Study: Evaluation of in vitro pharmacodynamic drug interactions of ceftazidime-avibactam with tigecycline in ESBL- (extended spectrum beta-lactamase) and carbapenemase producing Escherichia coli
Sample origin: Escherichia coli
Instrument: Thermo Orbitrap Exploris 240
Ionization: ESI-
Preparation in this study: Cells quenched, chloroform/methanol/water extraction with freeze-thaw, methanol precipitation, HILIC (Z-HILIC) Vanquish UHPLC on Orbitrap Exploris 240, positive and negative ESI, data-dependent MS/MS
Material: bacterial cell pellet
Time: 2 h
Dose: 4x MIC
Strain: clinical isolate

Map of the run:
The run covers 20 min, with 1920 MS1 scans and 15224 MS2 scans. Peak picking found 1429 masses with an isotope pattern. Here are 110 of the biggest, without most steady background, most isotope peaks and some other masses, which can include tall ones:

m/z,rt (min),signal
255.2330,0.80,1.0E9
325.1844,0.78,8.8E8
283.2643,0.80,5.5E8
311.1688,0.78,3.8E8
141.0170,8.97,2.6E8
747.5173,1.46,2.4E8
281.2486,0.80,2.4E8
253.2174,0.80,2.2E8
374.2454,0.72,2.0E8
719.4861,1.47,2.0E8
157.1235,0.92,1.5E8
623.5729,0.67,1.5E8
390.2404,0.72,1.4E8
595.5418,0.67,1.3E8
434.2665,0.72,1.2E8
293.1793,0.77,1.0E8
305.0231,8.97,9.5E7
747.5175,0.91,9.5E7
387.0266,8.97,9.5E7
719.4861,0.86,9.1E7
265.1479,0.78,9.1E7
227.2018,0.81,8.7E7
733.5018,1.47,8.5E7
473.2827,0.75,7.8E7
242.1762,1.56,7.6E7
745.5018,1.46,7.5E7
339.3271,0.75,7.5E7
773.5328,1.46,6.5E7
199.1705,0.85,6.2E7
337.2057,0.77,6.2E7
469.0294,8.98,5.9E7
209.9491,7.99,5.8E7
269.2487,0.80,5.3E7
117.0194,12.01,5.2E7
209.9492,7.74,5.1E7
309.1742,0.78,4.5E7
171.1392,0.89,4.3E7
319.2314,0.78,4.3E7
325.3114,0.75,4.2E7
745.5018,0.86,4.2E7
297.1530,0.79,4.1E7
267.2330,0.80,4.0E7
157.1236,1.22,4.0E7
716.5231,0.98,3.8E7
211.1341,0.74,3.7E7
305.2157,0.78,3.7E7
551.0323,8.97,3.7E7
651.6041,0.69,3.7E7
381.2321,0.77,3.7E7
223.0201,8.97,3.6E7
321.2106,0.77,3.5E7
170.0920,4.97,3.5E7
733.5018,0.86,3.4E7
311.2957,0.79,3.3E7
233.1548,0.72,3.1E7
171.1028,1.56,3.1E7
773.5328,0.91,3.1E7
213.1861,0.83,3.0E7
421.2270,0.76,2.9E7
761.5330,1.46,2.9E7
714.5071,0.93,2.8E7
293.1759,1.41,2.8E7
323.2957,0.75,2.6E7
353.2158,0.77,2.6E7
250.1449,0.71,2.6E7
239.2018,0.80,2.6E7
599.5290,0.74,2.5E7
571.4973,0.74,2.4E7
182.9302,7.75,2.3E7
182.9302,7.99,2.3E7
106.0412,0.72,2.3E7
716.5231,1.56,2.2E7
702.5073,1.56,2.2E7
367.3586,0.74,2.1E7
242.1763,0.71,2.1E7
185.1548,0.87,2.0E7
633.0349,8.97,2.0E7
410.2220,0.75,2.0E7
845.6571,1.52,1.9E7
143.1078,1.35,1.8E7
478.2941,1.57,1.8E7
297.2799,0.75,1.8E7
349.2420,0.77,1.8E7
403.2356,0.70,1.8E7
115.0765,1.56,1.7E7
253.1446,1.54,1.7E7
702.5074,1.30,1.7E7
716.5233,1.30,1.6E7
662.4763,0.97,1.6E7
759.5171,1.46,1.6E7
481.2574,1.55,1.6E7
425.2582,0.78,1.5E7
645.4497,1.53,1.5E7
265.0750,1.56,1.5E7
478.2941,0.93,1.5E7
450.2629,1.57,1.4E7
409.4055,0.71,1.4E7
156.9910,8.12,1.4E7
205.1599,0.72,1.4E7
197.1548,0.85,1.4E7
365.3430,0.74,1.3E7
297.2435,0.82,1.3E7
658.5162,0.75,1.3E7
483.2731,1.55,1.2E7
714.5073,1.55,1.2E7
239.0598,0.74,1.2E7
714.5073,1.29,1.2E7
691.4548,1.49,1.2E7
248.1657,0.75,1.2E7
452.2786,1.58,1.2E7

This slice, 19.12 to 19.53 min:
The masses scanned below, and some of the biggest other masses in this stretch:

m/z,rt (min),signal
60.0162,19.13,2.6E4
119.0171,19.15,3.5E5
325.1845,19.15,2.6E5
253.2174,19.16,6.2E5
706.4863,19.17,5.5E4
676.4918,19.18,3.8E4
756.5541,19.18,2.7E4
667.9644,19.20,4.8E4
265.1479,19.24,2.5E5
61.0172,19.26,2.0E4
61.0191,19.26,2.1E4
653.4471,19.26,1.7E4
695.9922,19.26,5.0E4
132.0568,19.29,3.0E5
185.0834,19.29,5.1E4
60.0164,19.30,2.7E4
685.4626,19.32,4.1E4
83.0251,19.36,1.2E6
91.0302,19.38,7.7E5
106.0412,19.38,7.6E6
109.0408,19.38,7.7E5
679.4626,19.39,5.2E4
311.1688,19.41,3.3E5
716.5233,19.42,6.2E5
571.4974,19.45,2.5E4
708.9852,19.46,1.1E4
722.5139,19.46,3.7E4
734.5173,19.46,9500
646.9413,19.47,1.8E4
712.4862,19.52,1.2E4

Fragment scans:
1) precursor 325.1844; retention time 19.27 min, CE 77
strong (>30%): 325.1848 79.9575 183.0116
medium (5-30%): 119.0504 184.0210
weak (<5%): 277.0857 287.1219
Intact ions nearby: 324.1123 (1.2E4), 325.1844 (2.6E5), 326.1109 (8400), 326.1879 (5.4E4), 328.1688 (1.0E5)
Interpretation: C18H29O3S-; most likely C18H30O3S as [M-H]-. No structure assigned. Likely class: Benzene and substituted derivatives.
Annotated peaks: 325.1848 C18H29O3S- precursor; 184.0210 C8H8O3S-•; 183.0116 C8H7O3S- (loss of C10H22); 119.0504 C8H7O-
Structure candidates for C18H30O3S [M-H]-, most likely first: 4-dodecan-3-ylbenzenesulfonic acid, CCCCCCCCCC(CC)c1ccc(S(=O)(=O)O)cc1 14%; 2-dodecan-3-ylbenzenesulfonic acid, CCCCCCCCCC(CC)c1ccccc1S(=O)(=O)O 5%; 4-dodecan-2-ylbenzenesulfonic acid, CCCCCCCCCCC(C)c1ccc(S(=O)(=O)O)cc1 5%; other 76%

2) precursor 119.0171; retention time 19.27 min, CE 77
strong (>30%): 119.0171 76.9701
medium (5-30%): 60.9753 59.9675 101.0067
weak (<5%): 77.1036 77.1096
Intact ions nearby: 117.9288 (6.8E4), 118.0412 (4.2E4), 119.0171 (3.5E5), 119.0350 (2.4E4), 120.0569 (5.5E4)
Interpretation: Ion formula probably C4H7O2S-. Likely class: Sulfonyls.
Annotated peaks: 119.0171 C4H7O2S- precursor; 101.0067 C4H5OS- (loss of H2O); 76.9701 CHO2S- (loss of C3H6); 60.9753 CHOS- (loss of C3H6O)

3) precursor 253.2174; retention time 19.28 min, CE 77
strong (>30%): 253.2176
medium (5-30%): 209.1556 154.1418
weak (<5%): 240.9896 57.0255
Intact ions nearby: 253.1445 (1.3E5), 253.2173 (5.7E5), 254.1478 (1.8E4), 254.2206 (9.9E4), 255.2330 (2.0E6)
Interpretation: Ion formula C16H29O2-; adduct and structure open. Possibly formed in the source.
Annotated peaks: 253.2176 C16H29O2- precursor; 209.1556 C13H21O2- (loss of C3H8)

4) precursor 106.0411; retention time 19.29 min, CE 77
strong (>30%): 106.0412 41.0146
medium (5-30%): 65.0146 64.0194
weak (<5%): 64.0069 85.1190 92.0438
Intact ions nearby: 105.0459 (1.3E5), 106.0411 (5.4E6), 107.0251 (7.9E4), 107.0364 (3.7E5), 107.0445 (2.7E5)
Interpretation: Ion formula C5H4N3-; adduct and structure open.
Annotated peaks: 106.0412 C5H4N3- precursor; 65.0146 C3HN2- (loss of C2H3N); 64.0194 C4H2N- (loss of CH2N2)

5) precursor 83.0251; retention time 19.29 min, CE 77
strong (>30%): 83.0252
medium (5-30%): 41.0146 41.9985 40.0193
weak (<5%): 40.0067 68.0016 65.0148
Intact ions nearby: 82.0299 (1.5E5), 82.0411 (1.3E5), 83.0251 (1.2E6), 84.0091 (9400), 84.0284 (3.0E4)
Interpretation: Ion formula C3H3N2O-; adduct and structure open.
Annotated peaks: 83.0252 C3H3N2O- precursor; 68.0016 C2N2O-•; 65.0148 C3HN2- (loss of H2O); 41.9985 CNO- (loss of C2H3N); 40.0193 C2H2N- (loss of HNCO)

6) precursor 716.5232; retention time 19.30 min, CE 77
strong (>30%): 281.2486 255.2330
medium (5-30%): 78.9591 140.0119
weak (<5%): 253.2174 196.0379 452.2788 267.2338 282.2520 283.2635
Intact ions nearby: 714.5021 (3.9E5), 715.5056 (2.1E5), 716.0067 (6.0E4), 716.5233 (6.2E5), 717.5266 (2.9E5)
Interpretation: [M-H]- of PE 16:0_18:1, C39H76NO8P (rule-based lipid annotation).
Annotated peaks: 281.2486 C18H33O2-; 255.2330 C16H31O2-; 253.2174 C16H29O2-; 140.0119 C2H7NO4P-; 78.9591 O3P-

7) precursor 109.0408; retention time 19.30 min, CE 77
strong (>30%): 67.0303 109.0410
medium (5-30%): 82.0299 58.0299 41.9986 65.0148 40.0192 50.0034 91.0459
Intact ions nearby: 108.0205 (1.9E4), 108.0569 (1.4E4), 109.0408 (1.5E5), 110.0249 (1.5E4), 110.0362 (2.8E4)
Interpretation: C5H5N2O-; most likely C5H6N2O as [M-H]-. No structure assigned.
Annotated peaks: 109.0410 C5H5N2O- precursor; 82.0299 C4H4NO- (loss of HCN); 67.0303 C3H3N2- (loss of C2H2O); 65.0148 C3HN2- (loss of C2H4O); 50.0034 C3N- (loss of C2H5NO); 41.9986 CNO- (loss of C4H5N); 40.0192 C2H2N- (loss of C3H3NO)
Structure candidates for C5H6N2O [M-H]-, most likely first: N-[(Z)-2-cyanoethenyl]acetamide, CC(=O)NC=CC#N 30%; N-(1-cyanoethenyl)acetamide, C=C(C#N)NC(C)=O 8%; other 62%

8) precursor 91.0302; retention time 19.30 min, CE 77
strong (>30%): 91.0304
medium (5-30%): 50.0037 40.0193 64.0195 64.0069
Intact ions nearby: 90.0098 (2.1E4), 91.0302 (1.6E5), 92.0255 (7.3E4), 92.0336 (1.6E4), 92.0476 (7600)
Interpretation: Ion formula C5H3N2-; adduct and structure open.
Annotated peaks: 91.0304 C5H3N2- precursor; 64.0195 C4H2N- (loss of HCN); 64.0069 C3N2-•; 50.0037 C3N- (loss of C2H3N)

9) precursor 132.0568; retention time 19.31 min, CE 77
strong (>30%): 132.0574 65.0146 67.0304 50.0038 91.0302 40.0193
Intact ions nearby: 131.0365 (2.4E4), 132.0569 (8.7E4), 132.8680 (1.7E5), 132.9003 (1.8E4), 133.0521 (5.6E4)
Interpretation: C7H6N3-; most likely C7H7N3 as [M-H]-. No structure assigned.
Annotated peaks: 132.0574 C7H6N3- precursor; 91.0302 C5H3N2- (loss of C2H3N); 67.0304 C3H3N2- (loss of C4H3N); 65.0146 C3HN2- (loss of C4H5N); 50.0038 C3N- (loss of C4H6N2); 40.0193 C2H2N- (loss of C5H4N2)

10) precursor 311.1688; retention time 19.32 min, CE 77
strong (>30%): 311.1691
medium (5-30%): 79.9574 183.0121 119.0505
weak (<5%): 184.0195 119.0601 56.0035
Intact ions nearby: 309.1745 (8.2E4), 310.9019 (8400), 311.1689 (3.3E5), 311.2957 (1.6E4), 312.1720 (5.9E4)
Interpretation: C17H27O3S-; most likely C17H28O3S as [M-H]-. No structure assigned. Likely class: Benzene and substituted derivatives.
Annotated peaks: 311.1691 C17H27O3S- precursor; 184.0195 C8H8O3S-•; 183.0121 C8H7O3S- (loss of C9H20); 119.0505 C8H7O- (loss of C9H20O2S)
Structure candidates for C17H28O3S [M-H]-, most likely first: 4-undecan-3-ylbenzenesulfonic acid, CCCCCCCCC(CC)c1ccc(S(=O)(=O)O)cc1 14%; 4-undecan-2-ylbenzenesulfonic acid, CCCCCCCCCC(C)c1ccc(S(=O)(=O)O)cc1 8%; other 78%

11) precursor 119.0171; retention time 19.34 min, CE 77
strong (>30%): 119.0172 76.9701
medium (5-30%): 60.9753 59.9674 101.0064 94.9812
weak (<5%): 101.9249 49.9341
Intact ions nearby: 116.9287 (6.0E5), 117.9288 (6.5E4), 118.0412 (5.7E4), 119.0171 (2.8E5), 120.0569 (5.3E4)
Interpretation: Ion formula probably C4H7O2S-. Likely class: Sulfonyls.
Annotated peaks: 119.0172 C4H7O2S- precursor; 101.0064 C4H5OS- (loss of H2O); 76.9701 CHO2S- (loss of C3H6); 60.9753 CHOS- (loss of C3H6O)

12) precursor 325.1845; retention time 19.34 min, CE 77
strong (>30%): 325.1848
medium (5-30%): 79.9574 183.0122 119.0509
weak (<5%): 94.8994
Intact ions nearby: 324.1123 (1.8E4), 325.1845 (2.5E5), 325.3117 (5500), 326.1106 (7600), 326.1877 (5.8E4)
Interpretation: C18H29O3S-; most likely C18H30O3S as [M-H]-. No structure assigned. Likely class: Benzene and substituted derivatives.
Annotated peaks: 325.1848 C18H29O3S- precursor; 183.0122 C8H7O3S- (loss of C10H22); 119.0509 C8H7O-
Structure candidates for C18H30O3S [M-H]-, most likely first: 4-dodecan-3-ylbenzenesulfonic acid, CCCCCCCCCC(CC)c1ccc(S(=O)(=O)O)cc1 14%; 2-dodecan-3-ylbenzenesulfonic acid, CCCCCCCCCC(CC)c1ccccc1S(=O)(=O)O 5%; 4-dodecan-2-ylbenzenesulfonic acid, CCCCCCCCCCC(C)c1ccc(S(=O)(=O)O)cc1 5%; other 76%

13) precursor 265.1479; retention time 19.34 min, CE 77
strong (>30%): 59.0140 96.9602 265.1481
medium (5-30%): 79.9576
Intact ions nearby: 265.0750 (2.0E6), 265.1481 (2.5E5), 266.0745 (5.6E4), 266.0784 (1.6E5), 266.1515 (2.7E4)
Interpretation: C12H25O4S-; most likely C12H26O4S as [M-H]-. No structure assigned. Likely class: Organic sulfuric acids and derivatives.
Annotated peaks: 265.1481 C12H25O4S- precursor; 96.9602 HO4S- (loss of C12H24); 59.0140 C2H3O2-
Structure candidates for C12H26O4S [M-H]-, most likely first: Dodecyl sulfate, CCCCCCCCCCCCOS(=O)(=O)O 26%; other 74%

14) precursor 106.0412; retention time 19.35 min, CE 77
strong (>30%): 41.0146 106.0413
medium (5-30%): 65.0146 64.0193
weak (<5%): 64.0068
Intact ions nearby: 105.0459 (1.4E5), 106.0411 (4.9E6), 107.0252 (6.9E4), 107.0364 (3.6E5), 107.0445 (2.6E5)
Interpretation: C5H4N3-; most likely C5H5N3 as [M-H]-. No structure assigned.
Annotated peaks: 106.0413 C5H4N3- precursor; 65.0146 C3HN2- (loss of C2H3N); 64.0193 C4H2N- (loss of CH2N2)

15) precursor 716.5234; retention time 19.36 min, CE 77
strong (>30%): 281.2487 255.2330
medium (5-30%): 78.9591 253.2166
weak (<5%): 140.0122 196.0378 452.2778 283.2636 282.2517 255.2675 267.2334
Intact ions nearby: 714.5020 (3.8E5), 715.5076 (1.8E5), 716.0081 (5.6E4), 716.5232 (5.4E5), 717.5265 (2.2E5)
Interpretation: The fragments point to phosphatidylethanolamine: PE 16:0_18:1, C39H76NO8P, [M-H]-. Double-bond positions are not determined.
Annotated peaks: 281.2487 C18H33O2-; 255.2330 C16H31O2-; 253.2166 C16H29O2-; 140.0122 C2H7NO4P-; 78.9591 O3P-

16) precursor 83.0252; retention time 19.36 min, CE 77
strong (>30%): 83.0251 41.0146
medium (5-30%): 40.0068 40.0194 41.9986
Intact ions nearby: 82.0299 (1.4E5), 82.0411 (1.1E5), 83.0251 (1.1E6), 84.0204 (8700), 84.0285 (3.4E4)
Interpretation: C3H3N2O-; most likely C3H4N2O as [M-H]-. No structure assigned.
Annotated peaks: 83.0251 C3H3N2O- precursor; 41.9986 CNO- (loss of C2H3N); 40.0194 C2H2N- (loss of HNCO)
Structure candidates for C3H4N2O [M-H]-, most likely first: N-cyanoacetamide, CC(=O)NC#N 31%; other 69%

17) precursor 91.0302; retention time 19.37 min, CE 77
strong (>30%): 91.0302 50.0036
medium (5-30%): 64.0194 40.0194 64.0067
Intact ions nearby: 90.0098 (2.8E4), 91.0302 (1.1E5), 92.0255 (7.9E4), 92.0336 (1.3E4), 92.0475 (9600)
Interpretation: Ion formula C5H3N2-; adduct and structure open.
Annotated peaks: 91.0302 C5H3N2- precursor; 64.0194 C4H2N- (loss of HCN); 64.0067 C3N2-•; 50.0036 C3N- (loss of C2H3N)

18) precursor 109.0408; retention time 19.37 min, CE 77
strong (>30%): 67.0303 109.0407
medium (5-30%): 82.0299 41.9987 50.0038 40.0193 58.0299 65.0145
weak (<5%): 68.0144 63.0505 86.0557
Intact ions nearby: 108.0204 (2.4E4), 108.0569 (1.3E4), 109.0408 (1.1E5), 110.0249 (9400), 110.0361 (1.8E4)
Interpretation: C5H5N2O-; most likely C5H6N2O as [M-H]-. No structure assigned.
Annotated peaks: 109.0407 C5H5N2O- precursor; 82.0299 C4H4NO- (loss of HCN); 68.0144 C3H2NO- (loss of C2H3N); 67.0303 C3H3N2- (loss of C2H2O); 65.0145 C3HN2- (loss of C2H4O); 50.0038 C3N- (loss of C2H5NO); 41.9987 CNO- (loss of C4H5N); 40.0193 C2H2N- (loss of C3H3NO)
Structure candidates for C5H6N2O [M-H]-, most likely first: N-[(Z)-2-cyanoethenyl]acetamide, CC(=O)NC=CC#N 30%; N-(1-cyanoethenyl)acetamide, C=C(C#N)NC(C)=O 8%; other 62%

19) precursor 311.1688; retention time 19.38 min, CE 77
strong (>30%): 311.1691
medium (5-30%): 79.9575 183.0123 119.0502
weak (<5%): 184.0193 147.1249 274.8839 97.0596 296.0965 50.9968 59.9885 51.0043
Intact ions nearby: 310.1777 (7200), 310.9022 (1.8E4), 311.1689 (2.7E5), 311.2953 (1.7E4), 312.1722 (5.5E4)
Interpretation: C17H27O3S-; most likely C17H28O3S as [M-H]-. No structure assigned. Likely class: Benzene and substituted derivatives.
Annotated peaks: 311.1691 C17H27O3S- precursor; 184.0193 C8H8O3S-•; 183.0123 C8H7O3S- (loss of C9H20); 119.0502 C8H7O- (loss of C9H20O2S)
Structure candidates for C17H28O3S [M-H]-, most likely first: 4-undecan-3-ylbenzenesulfonic acid, CCCCCCCCC(CC)c1ccc(S(=O)(=O)O)cc1 14%; 4-undecan-2-ylbenzenesulfonic acid, CCCCCCCCCC(C)c1ccc(S(=O)(=O)O)cc1 8%; other 78%

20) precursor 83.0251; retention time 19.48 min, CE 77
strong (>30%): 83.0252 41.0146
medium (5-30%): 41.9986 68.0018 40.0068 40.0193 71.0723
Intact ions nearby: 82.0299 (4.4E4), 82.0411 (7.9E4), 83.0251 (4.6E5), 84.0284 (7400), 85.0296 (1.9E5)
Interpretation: Ion formula C3H3N2O-; adduct and structure open.
Annotated peaks: 83.0252 C3H3N2O- precursor; 68.0018 C2N2O-•; 41.9986 CNO- (loss of C2H3N); 40.0193 C2H2N- (loss of HNCO)

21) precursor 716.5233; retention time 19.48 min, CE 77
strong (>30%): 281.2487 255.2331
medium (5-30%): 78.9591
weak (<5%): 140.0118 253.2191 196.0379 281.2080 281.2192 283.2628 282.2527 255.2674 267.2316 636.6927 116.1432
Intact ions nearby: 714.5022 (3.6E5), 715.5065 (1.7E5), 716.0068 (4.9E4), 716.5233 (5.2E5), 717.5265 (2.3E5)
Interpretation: PE 16:0_18:1, C39H76NO8P, [M-H]-; phosphatidylethanolamine by its class-specific fragments.
Annotated peaks: 281.2487 C18H33O2-; 255.2331 C16H31O2-; 140.0118 C2H7NO4P-; 78.9591 O3P-

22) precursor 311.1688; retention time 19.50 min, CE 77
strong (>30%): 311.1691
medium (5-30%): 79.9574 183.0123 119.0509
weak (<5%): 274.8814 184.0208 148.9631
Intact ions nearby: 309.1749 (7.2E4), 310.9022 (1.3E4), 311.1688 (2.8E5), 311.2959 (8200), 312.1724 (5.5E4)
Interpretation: C17H27O3S-; most likely C17H28O3S as [M-H]-. No structure assigned. Likely class: Benzene and substituted derivatives.
Annotated peaks: 311.1691 C17H27O3S- precursor; 184.0208 C8H8O3S-•; 183.0123 C8H7O3S- (loss of C9H20); 119.0509 C8H7O- (loss of C9H20O2S)
Structure candidates for C17H28O3S [M-H]-, most likely first: 4-undecan-3-ylbenzenesulfonic acid, CCCCCCCCC(CC)c1ccc(S(=O)(=O)O)cc1 14%; 4-undecan-2-ylbenzenesulfonic acid, CCCCCCCCCC(C)c1ccc(S(=O)(=O)O)cc1 8%; other 78%

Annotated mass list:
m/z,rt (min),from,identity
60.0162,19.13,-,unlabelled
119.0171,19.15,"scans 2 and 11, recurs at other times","tentatively C4H7O2S- (perhaps background, or a peak's tail)"
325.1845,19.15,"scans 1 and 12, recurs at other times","probably C18H30O3S [M-H]- (perhaps background, or a peak's tail)"
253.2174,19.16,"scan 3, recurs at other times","C16H29O2- (perhaps background, or a peak's tail)"
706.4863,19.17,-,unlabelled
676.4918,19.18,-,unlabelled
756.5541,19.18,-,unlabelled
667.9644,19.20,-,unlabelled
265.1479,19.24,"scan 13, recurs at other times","probably C12H26O4S [M-H]- (perhaps background, or a peak's tail)"
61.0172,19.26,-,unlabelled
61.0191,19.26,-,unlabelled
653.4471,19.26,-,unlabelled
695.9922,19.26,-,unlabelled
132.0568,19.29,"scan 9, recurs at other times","probably C7H7N3 [M-H]- (perhaps background, or a peak's tail)"
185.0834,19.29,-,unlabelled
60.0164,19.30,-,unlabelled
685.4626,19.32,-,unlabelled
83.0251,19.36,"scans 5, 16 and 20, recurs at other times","probably C3H4N2O [M-H]- (perhaps background, or a peak's tail)"
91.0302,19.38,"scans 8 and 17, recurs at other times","C5H3N2- (perhaps background, or a peak's tail)"
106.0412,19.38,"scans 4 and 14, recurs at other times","probably C5H5N3 [M-H]- (perhaps background, or a peak's tail)"
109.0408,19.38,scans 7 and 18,probably C5H6N2O [M-H]-
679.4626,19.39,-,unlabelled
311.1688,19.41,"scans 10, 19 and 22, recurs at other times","probably C17H28O3S [M-H]- (perhaps background, or a peak's tail)"
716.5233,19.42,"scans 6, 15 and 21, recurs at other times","PE 16:0_18:1, C39H76NO8P [M-H]- (perhaps background, or a peak's tail)"
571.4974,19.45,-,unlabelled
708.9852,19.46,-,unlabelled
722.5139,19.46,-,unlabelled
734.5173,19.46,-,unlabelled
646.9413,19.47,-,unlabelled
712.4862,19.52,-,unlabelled